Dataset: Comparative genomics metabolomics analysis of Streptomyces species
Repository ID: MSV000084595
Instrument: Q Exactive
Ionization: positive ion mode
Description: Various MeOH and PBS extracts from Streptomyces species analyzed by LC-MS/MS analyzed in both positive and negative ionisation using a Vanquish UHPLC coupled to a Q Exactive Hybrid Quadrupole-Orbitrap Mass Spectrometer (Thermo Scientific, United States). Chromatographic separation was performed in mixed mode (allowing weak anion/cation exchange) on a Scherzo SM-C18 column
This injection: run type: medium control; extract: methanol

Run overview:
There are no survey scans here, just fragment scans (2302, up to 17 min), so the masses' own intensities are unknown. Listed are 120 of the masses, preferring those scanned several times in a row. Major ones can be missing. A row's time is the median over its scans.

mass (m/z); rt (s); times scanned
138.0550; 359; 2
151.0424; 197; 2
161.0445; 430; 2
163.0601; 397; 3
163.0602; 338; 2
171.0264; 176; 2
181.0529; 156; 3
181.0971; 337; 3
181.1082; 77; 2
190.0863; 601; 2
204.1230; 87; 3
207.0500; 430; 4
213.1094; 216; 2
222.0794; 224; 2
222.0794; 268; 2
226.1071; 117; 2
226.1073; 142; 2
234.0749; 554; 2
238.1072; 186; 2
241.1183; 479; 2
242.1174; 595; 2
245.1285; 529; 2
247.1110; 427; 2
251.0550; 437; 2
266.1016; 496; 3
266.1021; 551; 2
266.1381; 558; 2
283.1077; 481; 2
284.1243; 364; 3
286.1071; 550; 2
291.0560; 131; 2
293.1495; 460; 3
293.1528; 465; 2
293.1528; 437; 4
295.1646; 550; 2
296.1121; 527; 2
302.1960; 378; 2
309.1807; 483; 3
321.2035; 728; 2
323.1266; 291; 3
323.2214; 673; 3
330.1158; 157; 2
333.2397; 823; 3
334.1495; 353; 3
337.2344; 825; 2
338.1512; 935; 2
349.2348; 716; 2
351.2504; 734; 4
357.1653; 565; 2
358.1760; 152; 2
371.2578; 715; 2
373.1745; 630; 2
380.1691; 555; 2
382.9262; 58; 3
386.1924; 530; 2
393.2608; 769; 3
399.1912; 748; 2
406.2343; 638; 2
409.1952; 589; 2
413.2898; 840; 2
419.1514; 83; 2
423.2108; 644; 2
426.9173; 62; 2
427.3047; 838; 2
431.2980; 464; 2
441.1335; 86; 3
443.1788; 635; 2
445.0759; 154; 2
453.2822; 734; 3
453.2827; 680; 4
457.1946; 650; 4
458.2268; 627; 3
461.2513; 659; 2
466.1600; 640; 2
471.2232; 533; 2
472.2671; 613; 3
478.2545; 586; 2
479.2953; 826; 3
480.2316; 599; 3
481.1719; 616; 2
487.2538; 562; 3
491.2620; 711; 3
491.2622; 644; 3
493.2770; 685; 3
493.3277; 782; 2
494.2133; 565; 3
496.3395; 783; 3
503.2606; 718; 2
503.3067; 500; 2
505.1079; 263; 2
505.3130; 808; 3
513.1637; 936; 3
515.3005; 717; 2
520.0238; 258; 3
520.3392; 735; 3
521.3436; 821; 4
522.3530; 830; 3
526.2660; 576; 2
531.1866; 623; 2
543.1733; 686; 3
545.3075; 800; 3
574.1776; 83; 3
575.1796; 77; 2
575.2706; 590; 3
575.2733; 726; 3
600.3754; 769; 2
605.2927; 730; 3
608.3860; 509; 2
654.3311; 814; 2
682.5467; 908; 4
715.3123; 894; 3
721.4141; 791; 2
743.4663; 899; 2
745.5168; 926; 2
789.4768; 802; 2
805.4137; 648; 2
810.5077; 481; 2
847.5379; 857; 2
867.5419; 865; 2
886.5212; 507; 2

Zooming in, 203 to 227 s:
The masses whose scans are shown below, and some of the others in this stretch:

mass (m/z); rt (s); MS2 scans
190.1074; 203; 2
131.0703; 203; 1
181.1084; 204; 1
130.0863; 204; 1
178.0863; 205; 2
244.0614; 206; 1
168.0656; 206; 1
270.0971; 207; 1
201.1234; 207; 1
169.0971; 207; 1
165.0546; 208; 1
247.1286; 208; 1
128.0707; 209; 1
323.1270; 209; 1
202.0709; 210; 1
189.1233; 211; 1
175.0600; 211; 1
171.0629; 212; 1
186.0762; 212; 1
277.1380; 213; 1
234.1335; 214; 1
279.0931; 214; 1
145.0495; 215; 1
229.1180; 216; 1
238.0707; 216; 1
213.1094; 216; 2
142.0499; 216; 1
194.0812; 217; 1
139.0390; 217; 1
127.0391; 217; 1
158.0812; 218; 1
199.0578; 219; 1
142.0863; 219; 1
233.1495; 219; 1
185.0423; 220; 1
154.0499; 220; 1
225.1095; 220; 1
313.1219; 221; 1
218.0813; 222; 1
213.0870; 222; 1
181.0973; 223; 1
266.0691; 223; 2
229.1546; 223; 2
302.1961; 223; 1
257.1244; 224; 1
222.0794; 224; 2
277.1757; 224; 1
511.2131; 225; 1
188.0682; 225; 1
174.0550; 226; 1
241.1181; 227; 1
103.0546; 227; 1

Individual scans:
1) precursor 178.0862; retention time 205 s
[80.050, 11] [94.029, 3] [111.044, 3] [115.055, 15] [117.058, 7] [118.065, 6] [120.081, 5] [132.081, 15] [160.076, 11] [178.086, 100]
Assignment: Ion C10H12NO2+, likely [M+H]+ of C10H11NO2; structure open.
Structure candidates for C10H11NO2 [M+H]+, most likely first:
  5-[2H-Pyrrol-4-(3H)-ylidenemethyl]-2-furanmethanol, OCc1ccc(C=C2C=NCC2)o1 42%
  2-(hydroxymethyl)-3-(1H-pyrrol-2-yl)cyclopent-2-en-1-one, O=C1CCC(c2ccc[nH]2)=C1CO 12%
  not listed 46%
Annotated peaks:
  178.086 = C10H12NO2+ (precursor)
  160.076 = C10H10NO+ loss of H2O
  132.081 = C9H10N+ loss of CH2O2
  120.081 = C8H10N+ loss of C2H2O2
  118.065 = C8H8N+ loss of C2H4O2
  117.058 = C8H7N+•
  115.055 = C9H7+ loss of CH5NO2
  111.044 = C6H7O2+ loss of C4H5N
  94.029 = C5H4NO+ loss of C5H8O
  80.050 = C5H6N+ loss of C5H6O2

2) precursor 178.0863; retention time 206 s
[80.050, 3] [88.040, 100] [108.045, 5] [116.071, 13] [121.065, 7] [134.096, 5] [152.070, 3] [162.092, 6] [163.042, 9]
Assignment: Composition C10H12NO2+; not identified further.
Annotated peaks:
  134.096 = C9H12N+ loss of CO2
  121.065 = C8H9O+ loss of C2H3NO
  108.045 = C6H6NO+ loss of C4H6O
  88.040 = C3H6NO2+ loss of C7H6

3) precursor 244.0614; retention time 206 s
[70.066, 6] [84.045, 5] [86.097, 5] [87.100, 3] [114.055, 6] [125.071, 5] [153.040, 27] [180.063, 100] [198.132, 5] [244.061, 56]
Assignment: Ion C8H15NNaO4S+, likely [M+Na]+ of C8H15NO4S; structure open. Class: Carboxylic acids and derivatives. Another ion of the same compound would help confirm this.
Annotated peaks:
  244.061 = C8H15NNaO4S+ (precursor)
  180.063 = C7H11NNaO3+ loss of CH4OS
  114.055 = C5H8NO2+
  86.097 = C5H12N+
  84.045 = C4H6NO+
  70.066 = C4H8N+

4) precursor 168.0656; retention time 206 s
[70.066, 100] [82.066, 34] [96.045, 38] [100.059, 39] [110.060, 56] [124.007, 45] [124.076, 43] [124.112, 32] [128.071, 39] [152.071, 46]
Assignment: Ion C8H10NO3+, likely [M+H]+ of C8H9NO3; structure open.
Annotated peaks:
  124.076 = C7H10NO+ loss of CO2
  110.060 = C6H8NO+ loss of C2H2O2
  96.045 = C5H6NO+ loss of C3H4O2
  82.066 = C5H8N+ loss of C3H2O3
  70.066 = C4H8N+ loss of C4H2O3

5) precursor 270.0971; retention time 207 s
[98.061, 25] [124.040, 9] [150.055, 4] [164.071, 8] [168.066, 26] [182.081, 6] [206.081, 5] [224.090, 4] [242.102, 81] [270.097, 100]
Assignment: Ion C12H16NO6+, likely [M+H]+ of C12H15NO6; structure open.
Annotated peaks:
  270.097 = C12H16NO6+ (precursor)
  242.102 = C11H16NO5+ loss of CO
  206.081 = C11H12NO3+ loss of CH2O2 + H2O
  182.081 = C9H12NO3+ loss of C3H4O3
  168.066 = C8H10NO3+
  164.071 = C9H10NO2+
  150.055 = C8H8NO2+
  124.040 = C6H6NO2+
  98.061 = C5H8NO+

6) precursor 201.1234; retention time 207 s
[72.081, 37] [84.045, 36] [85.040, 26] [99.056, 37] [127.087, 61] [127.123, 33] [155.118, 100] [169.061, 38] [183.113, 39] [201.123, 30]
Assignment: Tentatively 3-[(1R)-1-hydroxyethyl]-6-propan-2-ylpiperazine-2,5-dione, CC(C)C1NC(=O)C(C(C)O)NC1=O or a related isomer (C9H16N2O3, [M+H]+).
Structure candidates for C9H16N2O3 [M+H]+, most likely first:
  3-[(1R)-1-hydroxyethyl]-6-propan-2-ylpiperazine-2,5-dione, CC(C)C1NC(=O)C(C(C)O)NC1=O 41%
  not listed 59%
Annotated peaks:
  201.123 = C9H17N2O3+ (precursor)
  183.113 = C9H15N2O2+ loss of H2O
  155.118 = C8H15N2O+ loss of CH2O2
  127.123 = C7H15N2+ loss of C2H2O3
  127.087 = C6H11N2O+ loss of C3H6O2
  99.056 = C4H7N2O+
  85.040 = C3H5N2O+
  84.045 = C4H6NO+
  72.081 = C4H10N+

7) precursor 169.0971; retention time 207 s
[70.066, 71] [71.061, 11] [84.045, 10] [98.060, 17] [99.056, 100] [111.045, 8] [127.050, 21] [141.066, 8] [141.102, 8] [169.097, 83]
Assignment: Composition C8H13N2O2+; not identified further.
Structure candidates for C8H12N2O2 [M+H]+, most likely first:
  Cyclo(-Ala-Pro), CC1N=C(O)C2CCCN2C1=O 36%
  not listed 64%
Annotated peaks:
  169.097 = C8H13N2O2+ (precursor)
  141.102 = C7H13N2O+ loss of CO
  141.066 = C6H9N2O2+ loss of C2H4
  127.050 = C5H7N2O2+ loss of C3H6
  111.045 = C6H7O2+ loss of C2H6N2
  99.056 = C4H7N2O+ loss of C4H6O
  98.060 = C5H8NO+ loss of C3H5NO
  84.045 = C4H6NO+ loss of C4H7NO
  71.061 = C3H7N2+ loss of C5H6O2
  70.066 = C4H8N+ loss of C4H5NO2

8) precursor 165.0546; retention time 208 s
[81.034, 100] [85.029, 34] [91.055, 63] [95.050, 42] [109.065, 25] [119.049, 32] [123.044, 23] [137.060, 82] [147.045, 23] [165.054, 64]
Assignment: Composition C9H9O3+; not identified further.
Annotated peaks:
  165.054 = C9H9O3+ (precursor)
  147.045 = C9H7O2+ loss of H2O
  137.060 = C8H9O2+ loss of CO
  123.044 = C7H7O2+ loss of C2H2O
  119.049 = C8H7O+ loss of CH2O2
  109.065 = C7H9O+ loss of C2O2
  95.050 = C6H7O+ loss of C3H2O2
  91.055 = C7H7+ loss of C2H2O3
  85.029 = C4H5O2+ loss of C5H4O
  81.034 = C5H5O+ loss of C4H4O2

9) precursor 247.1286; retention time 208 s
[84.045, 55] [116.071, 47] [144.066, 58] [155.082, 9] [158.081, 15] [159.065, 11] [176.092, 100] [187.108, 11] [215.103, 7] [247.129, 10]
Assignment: Ion C10H19N2O5+, likely [M+H]+ of C10H18N2O5; structure open. Class: Carboxylic acids and derivatives.
Annotated peaks:
  247.129 = C10H19N2O5+ (precursor)
  215.103 = C9H15N2O4+ loss of CH4O
  187.108 = C8H15N2O3+ loss of C2H4O2
  176.092 = C7H14NO4+ loss of C3H5NO
  159.065 = C7H11O4+ loss of C3H8N2O
  158.081 = C7H12NO3+ loss of C3H7NO2
  155.082 = C7H11N2O2+ loss of C3H8O3
  144.066 = C6H10NO3+
  116.071 = C5H10NO2+
  84.045 = C4H6NO+

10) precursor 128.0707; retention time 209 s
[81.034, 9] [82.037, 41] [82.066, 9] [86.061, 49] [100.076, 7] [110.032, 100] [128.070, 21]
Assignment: Composition C6H10NO2+; not identified further. This scan alone may not settle the call. Some main peaks are unassigned, so the spectrum may be mixed.

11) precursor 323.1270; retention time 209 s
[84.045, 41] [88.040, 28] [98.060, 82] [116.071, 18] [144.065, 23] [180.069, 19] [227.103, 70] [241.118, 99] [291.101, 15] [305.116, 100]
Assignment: Ion C12H23N2O6S+, likely [M+H]+ of C12H22N2O6S; structure open.
Annotated peaks:
  305.116 = C12H21N2O5S+ loss of H2O
  291.101 = C11H19N2O5S+ loss of CH4O
  241.118 = C11H17N2O4+
  227.103 = C10H15N2O4+
  180.069 = C6H14NO3S+
  144.065 = C6H10NO3+
  116.071 = C5H10NO2+
  98.060 = C5H8NO+
  88.040 = C3H6NO2+
  84.045 = C4H6NO+

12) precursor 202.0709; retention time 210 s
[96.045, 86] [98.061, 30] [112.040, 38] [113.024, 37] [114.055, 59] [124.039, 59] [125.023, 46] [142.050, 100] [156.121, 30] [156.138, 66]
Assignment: Composition C8H12NO5+; not identified further.
Structure candidates, most likely first:
  CC(=O)NC1C(=O)OC(CO)C(O)C1O as [M+H-H2O]+ 29%
  CC(=O)NC1=CC(O)C(CO)OC1=O as [M+H]+ 12%
  CC(=O)NC1C2OCC(O2)C2OC12O as [M+H]+ 5%
  not listed 54%
Annotated peaks:
  142.050 = C6H8NO3+ loss of C2H4O2
  125.023 = C6H5O3+ loss of C2H7NO2
  124.039 = C6H6NO2+ loss of C2H6O3
  114.055 = C5H8NO2+ loss of C3H4O3
  113.024 = C5H5O3+ loss of C3H7NO2
  112.040 = C5H6NO2+ loss of C3H6O3
  98.061 = C5H8NO+
  96.045 = C5H6NO+

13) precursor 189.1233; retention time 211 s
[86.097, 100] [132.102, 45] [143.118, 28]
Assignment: Ion C8H17N2O3+, likely [M+H]+ of C8H16N2O3; structure open. Class: Carboxylic acids and derivatives.
Structure candidates for C8H16N2O3 [M+H]+, most likely first:
  Gly-Ile, CCC(C)C(NC(=O)CN)C(=O)O 16%
  Gly-Leu, CC(C)CC(NC(=O)CN)C(=O)O 12%
  not listed 72%
Annotated peaks:
  143.118 = C7H15N2O+ loss of CH2O2
  132.102 = C6H14NO2+ loss of C2H3NO
  86.097 = C5H12N+

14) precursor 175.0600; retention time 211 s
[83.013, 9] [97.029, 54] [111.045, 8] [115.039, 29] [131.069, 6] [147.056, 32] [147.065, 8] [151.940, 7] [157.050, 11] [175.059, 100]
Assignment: Ion C7H11O5+, likely [M+H]+ of C7H10O5; structure open.
Structure candidates for C7H10O5 [M+H]+, most likely first:
  6,7-dihydroxy-3,3a,5,6,7,7a-hexahydrofuro[3,2-b]pyran-2-one, O=C1CC2OCC(O)C(O)C2O1 5%
  O=C1CC2OC(CO)C(O)C2O1 5%
  (3-hydroxy-5-oxooxolan-2-yl)methyl acetate, CC(=O)OCC1OC(=O)CC1O 3%
  not listed 87%
Annotated peaks:
  175.059 = C7H11O5+ (precursor)
  157.050 = C7H9O4+ loss of H2O
  147.065 = C6H11O4+ loss of CO
  115.039 = C5H7O3+ loss of C2H4O2
  111.045 = C6H7O2+ loss of CH2O2 + H2O
  97.029 = C5H5O2+ loss of C2H6O3
  83.013 = C4H3O2+ loss of C3H8O3

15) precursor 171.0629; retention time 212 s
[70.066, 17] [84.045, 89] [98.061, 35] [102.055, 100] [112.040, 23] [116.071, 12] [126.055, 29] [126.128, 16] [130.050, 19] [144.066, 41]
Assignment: By mass alone: 130.050 C5H8NO3+, 126.055 C6H8NO2+, 112.040 C5H6NO2+, 102.055 C4H8NO2+, 98.061 C5H8NO+.

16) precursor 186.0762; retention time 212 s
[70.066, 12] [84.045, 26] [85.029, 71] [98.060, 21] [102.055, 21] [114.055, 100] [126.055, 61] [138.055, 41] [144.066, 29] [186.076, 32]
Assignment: Composition C8H12NO4+; not identified further.
Annotated peaks:
  186.076 = C8H12NO4+ (precursor)
  144.066 = C6H10NO3+ loss of C2H2O
  138.055 = C7H8NO2+ loss of CH4O2
  126.055 = C6H8NO2+ loss of C2H4O2
  114.055 = C5H8NO2+ loss of C3H4O2
  102.055 = C4H8NO2+ loss of C4H4O2
  98.060 = C5H8NO+ loss of C3H4O3
  85.029 = C4H5O2+
  84.045 = C4H6NO+
  70.066 = C4H8N+

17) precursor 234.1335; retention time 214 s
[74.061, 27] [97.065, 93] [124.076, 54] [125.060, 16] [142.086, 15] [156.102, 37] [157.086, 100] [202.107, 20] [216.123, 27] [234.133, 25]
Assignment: Ion C10H20NO5+, likely [M+H]+ of C10H19NO5; structure open.
Annotated peaks:
  234.133 = C10H20NO5+ (precursor)
  216.123 = C10H18NO4+ loss of H2O
  202.107 = C9H16NO4+ loss of CH4O
  157.086 = C8H13O3+ loss of C2H7NO2
  156.102 = C8H14NO2+ loss of C2H6O3
  142.086 = C7H12NO2+ loss of C3H8O3
  125.060 = C7H9O2+
  124.076 = C7H10NO+
  97.065 = C6H9O+
  74.061 = C3H8NO+

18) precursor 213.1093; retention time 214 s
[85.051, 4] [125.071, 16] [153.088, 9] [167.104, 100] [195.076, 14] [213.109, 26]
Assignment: Ion C7H13N6O2+, likely [M+H]+ of C7H12N6O2; structure open. Class: Carboxylic acids and derivatives.
Structure candidates for C7H12N6O2 [M+H]+, most likely first:
  CCC(Nc1nc(N)nc(N)n1)C(=O)O (in silico) 15%
  CC(C)(Nc1nc(N)nc(N)n1)C(=O)O (in silico) 3%
  not listed 82%
Annotated peaks:
  213.109 = C7H13N6O2+ (precursor)
  195.076 = C7H9N5O2+•
  167.104 = C6H11N6+ loss of CH2O2

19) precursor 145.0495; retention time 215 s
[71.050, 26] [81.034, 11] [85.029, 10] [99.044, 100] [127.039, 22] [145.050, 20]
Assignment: Composition C6H9O4+; not identified further.
Annotated peaks:
  145.050 = C6H9O4+ (precursor)
  127.039 = C6H7O3+ loss of H2O
  99.044 = C5H7O2+ loss of CH2O2
  85.029 = C4H5O2+ loss of C2H4O2
  81.034 = C5H5O+ loss of CH2O2 + H2O
  71.050 = C4H7O+ loss of C2H2O3

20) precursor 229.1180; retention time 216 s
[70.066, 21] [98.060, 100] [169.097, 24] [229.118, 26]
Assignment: Ion C10H17N2O4+, likely [M+H]+ of C10H16N2O4; structure open. Class: Carboxylic acids and derivatives.
Structure candidates for C10H16N2O4 [M+H]+, most likely first:
  methyl 2-[[2-(2-oxopyrrolidin-1-yl)acetyl]amino]propanoate, COC(=O)C(C)NC(=O)CN1CCCC1=O 8%
  COC(=O)C(C)NC(=O)C1CCCN1C=O (in silico) 5%
  not listed 87%
Annotated peaks:
  229.118 = C10H17N2O4+ (precursor)
  169.097 = C8H13N2O2+ loss of C2H4O2
  98.060 = C5H8NO+
  70.066 = C4H8N+

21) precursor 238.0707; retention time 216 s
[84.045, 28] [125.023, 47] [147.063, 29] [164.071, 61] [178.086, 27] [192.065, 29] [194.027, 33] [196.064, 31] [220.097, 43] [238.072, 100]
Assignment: Best ion formula, uncertain: C11H12NO5+.
Annotated peaks:
  238.072 = C11H12NO5+ (precursor)
  192.065 = C10H10NO3+ loss of CH2O2
  164.071 = C9H10NO2+ loss of C2H2O3
  125.023 = C6H5O3+
  84.045 = C4H6NO+

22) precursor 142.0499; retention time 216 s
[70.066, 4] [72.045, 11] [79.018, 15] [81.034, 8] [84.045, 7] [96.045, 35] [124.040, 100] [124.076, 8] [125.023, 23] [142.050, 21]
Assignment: Composition C6H8NO3+; not identified further.
Annotated peaks:
  142.050 = C6H8NO3+ (precursor)
  125.023 = C6H5O3+ loss of NH3
  124.040 = C6H6NO2+ loss of H2O
  96.045 = C5H6NO+ loss of CH2O2
  84.045 = C4H6NO+ loss of C2H2O2
  81.034 = C5H5O+ loss of CH3NO2
  79.018 = C5H3O+ loss of CH5NO2
  72.045 = C3H6NO+ loss of C3H2O2
  70.066 = C4H8N+ loss of C2O3

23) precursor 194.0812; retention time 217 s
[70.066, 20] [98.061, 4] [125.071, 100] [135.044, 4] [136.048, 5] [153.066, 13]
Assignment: Composition C10H12NO3+; not identified further. This scan alone may not settle the call. Some main peaks are unassigned, so the spectrum may be mixed.

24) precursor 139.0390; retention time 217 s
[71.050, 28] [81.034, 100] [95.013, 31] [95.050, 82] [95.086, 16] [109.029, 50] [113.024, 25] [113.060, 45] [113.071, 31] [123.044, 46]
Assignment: Neutral losses: CH2O to 109.029, CO2 to 95.050. By mass alone: 123.044 C7H7O2+, 113.024 C5H5O3+, 109.029 C6H5O2+, 95.050 C6H7O+, 95.013 C5H3O2+, 81.034 C5H5O+.

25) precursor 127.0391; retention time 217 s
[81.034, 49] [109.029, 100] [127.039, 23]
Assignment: Composition C6H7O3+; not identified further.
Annotated peaks:
  127.039 = C6H7O3+ (precursor)
  109.029 = C6H5O2+ loss of H2O
  81.034 = C5H5O+ loss of CH2O2

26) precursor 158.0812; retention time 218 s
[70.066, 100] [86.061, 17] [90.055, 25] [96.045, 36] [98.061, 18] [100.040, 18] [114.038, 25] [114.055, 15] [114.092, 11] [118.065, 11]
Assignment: Composition C7H12NO3+; not identified further.
Annotated peaks:
  114.092 = C6H12NO+ loss of CO2
  114.055 = C5H8NO2+ loss of C2H4O
  100.040 = C4H6NO2+ loss of C3H6O
  98.061 = C5H8NO+ loss of C2H4O2
  96.045 = C5H6NO+ loss of C2H6O2
  90.055 = C3H8NO2+ loss of C4H4O
  86.061 = C4H8NO+ loss of C3H4O2
  70.066 = C4H8N+ loss of C3H4O3

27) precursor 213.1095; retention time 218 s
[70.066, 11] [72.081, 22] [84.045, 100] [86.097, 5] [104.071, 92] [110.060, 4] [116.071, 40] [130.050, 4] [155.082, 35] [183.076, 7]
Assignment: Ion C7H13N6O2+, likely [M+H]+ of C7H12N6O2; structure open. Class: Carboxylic acids and derivatives. This scan alone may not settle the call.
Structure candidates for C7H12N6O2 [M+H]+, most likely first:
  CCC(Nc1nc(N)nc(N)n1)C(=O)O (in silico) 14%
  CC(C)(Nc1nc(N)nc(N)n1)C(=O)O (in silico) 3%
  not listed 83%
Annotated peaks:
  104.071 = C4H10NO2+
  84.045 = C4H6NO+
  72.081 = C4H10N+
  70.066 = C4H8N+

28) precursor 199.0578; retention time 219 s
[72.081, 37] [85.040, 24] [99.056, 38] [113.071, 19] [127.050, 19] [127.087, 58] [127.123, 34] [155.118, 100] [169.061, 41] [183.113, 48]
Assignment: Best ion formula, uncertain: C7H12NaO5+. Another ion of the same compound would help confirm this. Some main peaks are unassigned, so the spectrum may be mixed.

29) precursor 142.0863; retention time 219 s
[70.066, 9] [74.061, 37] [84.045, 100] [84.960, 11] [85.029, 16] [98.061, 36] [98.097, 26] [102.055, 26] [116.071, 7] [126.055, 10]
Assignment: Composition C7H12NO2+; not identified further.
Annotated peaks:
  126.055 = C6H8NO2+ loss of CH4
  116.071 = C5H10NO2+ loss of C2H2
  102.055 = C4H8NO2+ loss of C3H4
  98.097 = C6H12N+ loss of CO2
  98.061 = C5H8NO+ loss of C2H4O
  85.029 = C4H5O2+ loss of C3H7N
  84.045 = C4H6NO+ loss of C3H6O
  74.061 = C3H8NO+ loss of C4H4O
  70.066 = C4H8N+ loss of C3H4O2

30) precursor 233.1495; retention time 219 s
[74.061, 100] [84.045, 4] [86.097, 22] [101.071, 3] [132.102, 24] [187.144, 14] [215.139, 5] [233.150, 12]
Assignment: Ion C10H21N2O4+, likely [M+H]+ of C10H20N2O4; structure open. Class: Carboxylic acids and derivatives.
Annotated peaks:
  233.150 = C10H21N2O4+ (precursor)
  215.139 = C10H19N2O3+ loss of H2O
  187.144 = C9H19N2O2+ loss of CH2O2
  132.102 = C6H14NO2+
  86.097 = C5H12N+
  74.061 = C3H8NO+

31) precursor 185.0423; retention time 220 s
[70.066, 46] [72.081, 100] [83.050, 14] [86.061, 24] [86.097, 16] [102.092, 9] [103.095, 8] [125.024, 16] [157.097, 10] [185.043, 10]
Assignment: By mass alone: 83.050 C5H7O+.

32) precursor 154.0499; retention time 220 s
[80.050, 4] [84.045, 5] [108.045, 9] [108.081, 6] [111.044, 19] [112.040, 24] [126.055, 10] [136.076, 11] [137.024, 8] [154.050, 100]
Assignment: Ion C7H8NO3+, likely [M+H]+ of C7H7NO3; structure open.
Structure candidates for C7H7NO3 [M+H]+, most likely first:
  5-Aminosalicylic acid, Nc1ccc(O)c(C(=O)O)c1 12%
  3,4-Dihydroxybenzamide, NC(=O)c1ccc(O)c(O)c1 4%
  O=CC=C1CN2C(=O)CC2O1 4%
  5-acetyl-3H-pyridine-2,6-dione, CC(=O)C1=CCC(=O)NC1=O 3%
  not listed 77%
Annotated peaks:
  154.050 = C7H8NO3+ (precursor)
  137.024 = C7H5O3+ loss of NH3
  126.055 = C6H8NO2+ loss of CO
  112.040 = C5H6NO2+ loss of C2H2O
  111.044 = C6H7O2+ loss of HNCO
  108.045 = C6H6NO+ loss of CH2O2
  84.045 = C4H6NO+ loss of C3H2O2
  80.050 = C5H6N+ loss of C2H2O3

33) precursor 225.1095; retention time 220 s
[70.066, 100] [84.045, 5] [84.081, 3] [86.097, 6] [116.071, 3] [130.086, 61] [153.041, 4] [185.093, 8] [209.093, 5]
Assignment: By mass alone: 130.086 C6H12NO2+.

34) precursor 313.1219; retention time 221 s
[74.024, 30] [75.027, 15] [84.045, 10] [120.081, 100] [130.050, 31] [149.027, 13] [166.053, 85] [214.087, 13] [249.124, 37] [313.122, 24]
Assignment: Tentatively CS(=O)CCC(NC(=O)C(N)Cc1ccccc1)C(=O)O or a related isomer (C14H20N2O4S, [M+H]+). Class: Carboxylic acids and derivatives.
Annotated peaks:
  313.122 = C14H21N2O4S+ (precursor)
  249.124 = C13H17N2O3+ loss of CH4OS
  214.087 = C13H12NO2+
  166.053 = C5H12NO3S+
  149.027 = C5H9O3S+
  130.050 = C5H8NO3+
  120.081 = C8H10N+
  84.045 = C4H6NO+
  74.024 = C2H4NO2+

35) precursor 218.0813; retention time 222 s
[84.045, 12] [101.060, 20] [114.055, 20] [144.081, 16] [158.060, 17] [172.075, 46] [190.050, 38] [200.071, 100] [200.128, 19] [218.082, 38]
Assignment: Ion C12H12NO3+, likely [M+H]+ of C12H11NO3; structure open.
Annotated peaks:
  218.082 = C12H12NO3+ (precursor)
  200.071 = C12H10NO2+ loss of H2O
  190.050 = C10H8NO3+ loss of C2H4
  172.075 = C11H10NO+ loss of CH2O2
  158.060 = C10H8NO+ loss of C2H4O2
  144.081 = C10H10N+ loss of C2H2O3
  114.055 = C5H8NO2+
  84.045 = C4H6NO+

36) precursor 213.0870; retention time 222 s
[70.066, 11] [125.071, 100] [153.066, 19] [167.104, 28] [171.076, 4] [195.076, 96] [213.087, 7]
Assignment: Tentatively O=C(O)CC1NC(=O)C2CCCN2C1=O or a related isomer (C9H12N2O4, [M+H]+). Class: Carboxylic acids and derivatives.
Annotated peaks:
  213.087 = C9H13N2O4+ (precursor)
  195.076 = C9H11N2O3+ loss of H2O
  153.066 = C7H9N2O2+ loss of C2H4O2
  125.071 = C6H9N2O+ loss of C3H4O3
  70.066 = C4H8N+

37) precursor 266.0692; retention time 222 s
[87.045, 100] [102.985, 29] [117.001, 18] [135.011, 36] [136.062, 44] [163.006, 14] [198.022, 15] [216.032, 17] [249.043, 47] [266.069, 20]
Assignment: Ion C9H16NO6S+, likely [M+H]+ of C9H15NO6S; structure open. Class: Carboxylic acids and derivatives.
Annotated peaks:
  266.069 = C9H16NO6S+ (precursor)
  249.043 = C9H13O6S+ loss of NH3
  216.032 = C8H10NO4S+
  198.022 = C8H8NO3S+
  163.006 = C5H7O4S+
  135.011 = C4H7O3S+
  117.001 = C4H5O2S+
  102.985 = C3H3O2S+
  87.045 = C4H7O2+

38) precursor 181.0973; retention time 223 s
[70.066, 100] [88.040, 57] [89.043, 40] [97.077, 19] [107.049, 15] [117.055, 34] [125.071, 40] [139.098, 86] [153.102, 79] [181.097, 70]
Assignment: Composition C9H13N2O2+; not identified further.
Annotated peaks:
  181.097 = C9H13N2O2+ (precursor)
  153.102 = C8H13N2O+ loss of CO
  125.071 = C6H9N2O+ loss of C3H4O
  107.049 = C7H7O+ loss of C2H6N2O
  97.077 = C5H9N2+ loss of C4H4O2
  88.040 = C3H6NO2+ loss of C6H7N
  70.066 = C4H8N+

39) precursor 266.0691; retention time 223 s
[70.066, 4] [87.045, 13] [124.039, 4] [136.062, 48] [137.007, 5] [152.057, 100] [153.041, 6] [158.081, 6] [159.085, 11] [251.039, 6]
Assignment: Composition C9H16NO6S+; not identified further. This scan alone may not settle the call.

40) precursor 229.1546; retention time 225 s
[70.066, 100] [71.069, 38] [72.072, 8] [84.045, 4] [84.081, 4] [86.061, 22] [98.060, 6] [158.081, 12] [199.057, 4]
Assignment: Composition C11H21N2O3+; not identified further.
Annotated peaks:
  158.081 = C7H12NO3+ loss of C4H9N
  98.060 = C5H8NO+
  86.061 = C4H8NO+
  84.081 = C5H10N+
  70.066 = C4H8N+

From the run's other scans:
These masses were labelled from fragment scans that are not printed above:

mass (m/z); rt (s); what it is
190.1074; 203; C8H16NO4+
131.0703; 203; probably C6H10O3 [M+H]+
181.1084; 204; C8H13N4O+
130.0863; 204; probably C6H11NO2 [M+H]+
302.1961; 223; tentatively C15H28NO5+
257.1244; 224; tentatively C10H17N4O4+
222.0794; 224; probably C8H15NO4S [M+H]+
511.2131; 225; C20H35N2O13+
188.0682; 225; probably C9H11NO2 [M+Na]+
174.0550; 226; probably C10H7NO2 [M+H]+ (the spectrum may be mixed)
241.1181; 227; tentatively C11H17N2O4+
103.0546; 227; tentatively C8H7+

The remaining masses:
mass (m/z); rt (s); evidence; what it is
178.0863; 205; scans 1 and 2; probably C10H11NO2 [M+H]+
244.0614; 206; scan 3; probably C8H15NO4S [M+Na]+
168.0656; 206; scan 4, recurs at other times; probably C8H9NO3 [M+H]+ (perhaps background, or a peak's tail)
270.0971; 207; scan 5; probably C12H15NO6 [M+H]+
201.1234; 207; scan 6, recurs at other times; tentatively 3-[(1R)-1-hydroxyethyl]-6-propan-2-ylpiperazine-2,5-dione or an isomer, C9H16N2O3 [M+H]+ (perhaps background, or a peak's tail)
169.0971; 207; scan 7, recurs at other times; C8H13N2O2+ (perhaps background, or a peak's tail)
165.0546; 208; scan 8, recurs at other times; C9H9O3+ (perhaps background, or a peak's tail)
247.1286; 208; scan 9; probably C10H18N2O5 [M+H]+
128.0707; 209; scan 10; probably C6H10NO2+ (the spectrum may be mixed)
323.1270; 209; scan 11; probably C12H22N2O6S [M+H]+
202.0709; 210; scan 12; C8H12NO5+
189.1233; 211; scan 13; probably C8H16N2O3 [M+H]+
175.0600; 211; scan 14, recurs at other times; probably C7H10O5 [M+H]+ (perhaps background, or a peak's tail)
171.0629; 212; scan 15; not assigned
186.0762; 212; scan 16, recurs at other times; C8H12NO4+ (perhaps background, or a peak's tail)
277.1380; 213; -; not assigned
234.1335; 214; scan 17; probably C10H19NO5 [M+H]+
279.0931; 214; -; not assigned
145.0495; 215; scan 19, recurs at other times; C6H9O4+ (perhaps background, or a peak's tail)
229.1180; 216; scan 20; probably C10H16N2O4 [M+H]+
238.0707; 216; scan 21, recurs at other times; tentatively C11H12NO5+ (perhaps background, or a peak's tail)
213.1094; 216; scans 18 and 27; probably C7H12N6O2 [M+H]+
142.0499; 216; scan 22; C6H8NO3+
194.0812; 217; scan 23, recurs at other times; probably C10H12NO3+ (the spectrum may be mixed) (perhaps background, or a peak's tail)
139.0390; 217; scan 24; not assigned
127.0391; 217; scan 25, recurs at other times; C6H7O3+ (perhaps background, or a peak's tail)
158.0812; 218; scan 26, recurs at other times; C7H12NO3+ (perhaps background, or a peak's tail)
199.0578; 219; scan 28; tentatively C7H12NaO5+ (the spectrum may be mixed)
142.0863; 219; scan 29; C7H12NO2+
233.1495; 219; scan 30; probably C10H20N2O4 [M+H]+
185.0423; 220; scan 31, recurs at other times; not assigned (perhaps background, or a peak's tail)
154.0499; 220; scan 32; probably C7H7NO3 [M+H]+
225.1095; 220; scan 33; not assigned
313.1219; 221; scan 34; tentatively CS(=O)CCC(NC(=O)C(N)Cc1ccccc1)C(=O)O or an isomer, C14H20N2O4S [M+H]+
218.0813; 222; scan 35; probably C12H11NO3 [M+H]+
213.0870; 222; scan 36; tentatively O=C(O)CC1NC(=O)C2CCCN2C1=O or an isomer, C9H12N2O4 [M+H]+
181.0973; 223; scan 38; C9H13N2O2+
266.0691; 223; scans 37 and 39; probably C9H15NO6S [M+H]+
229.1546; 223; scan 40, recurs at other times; C11H21N2O3+ (perhaps background, or a peak's tail)
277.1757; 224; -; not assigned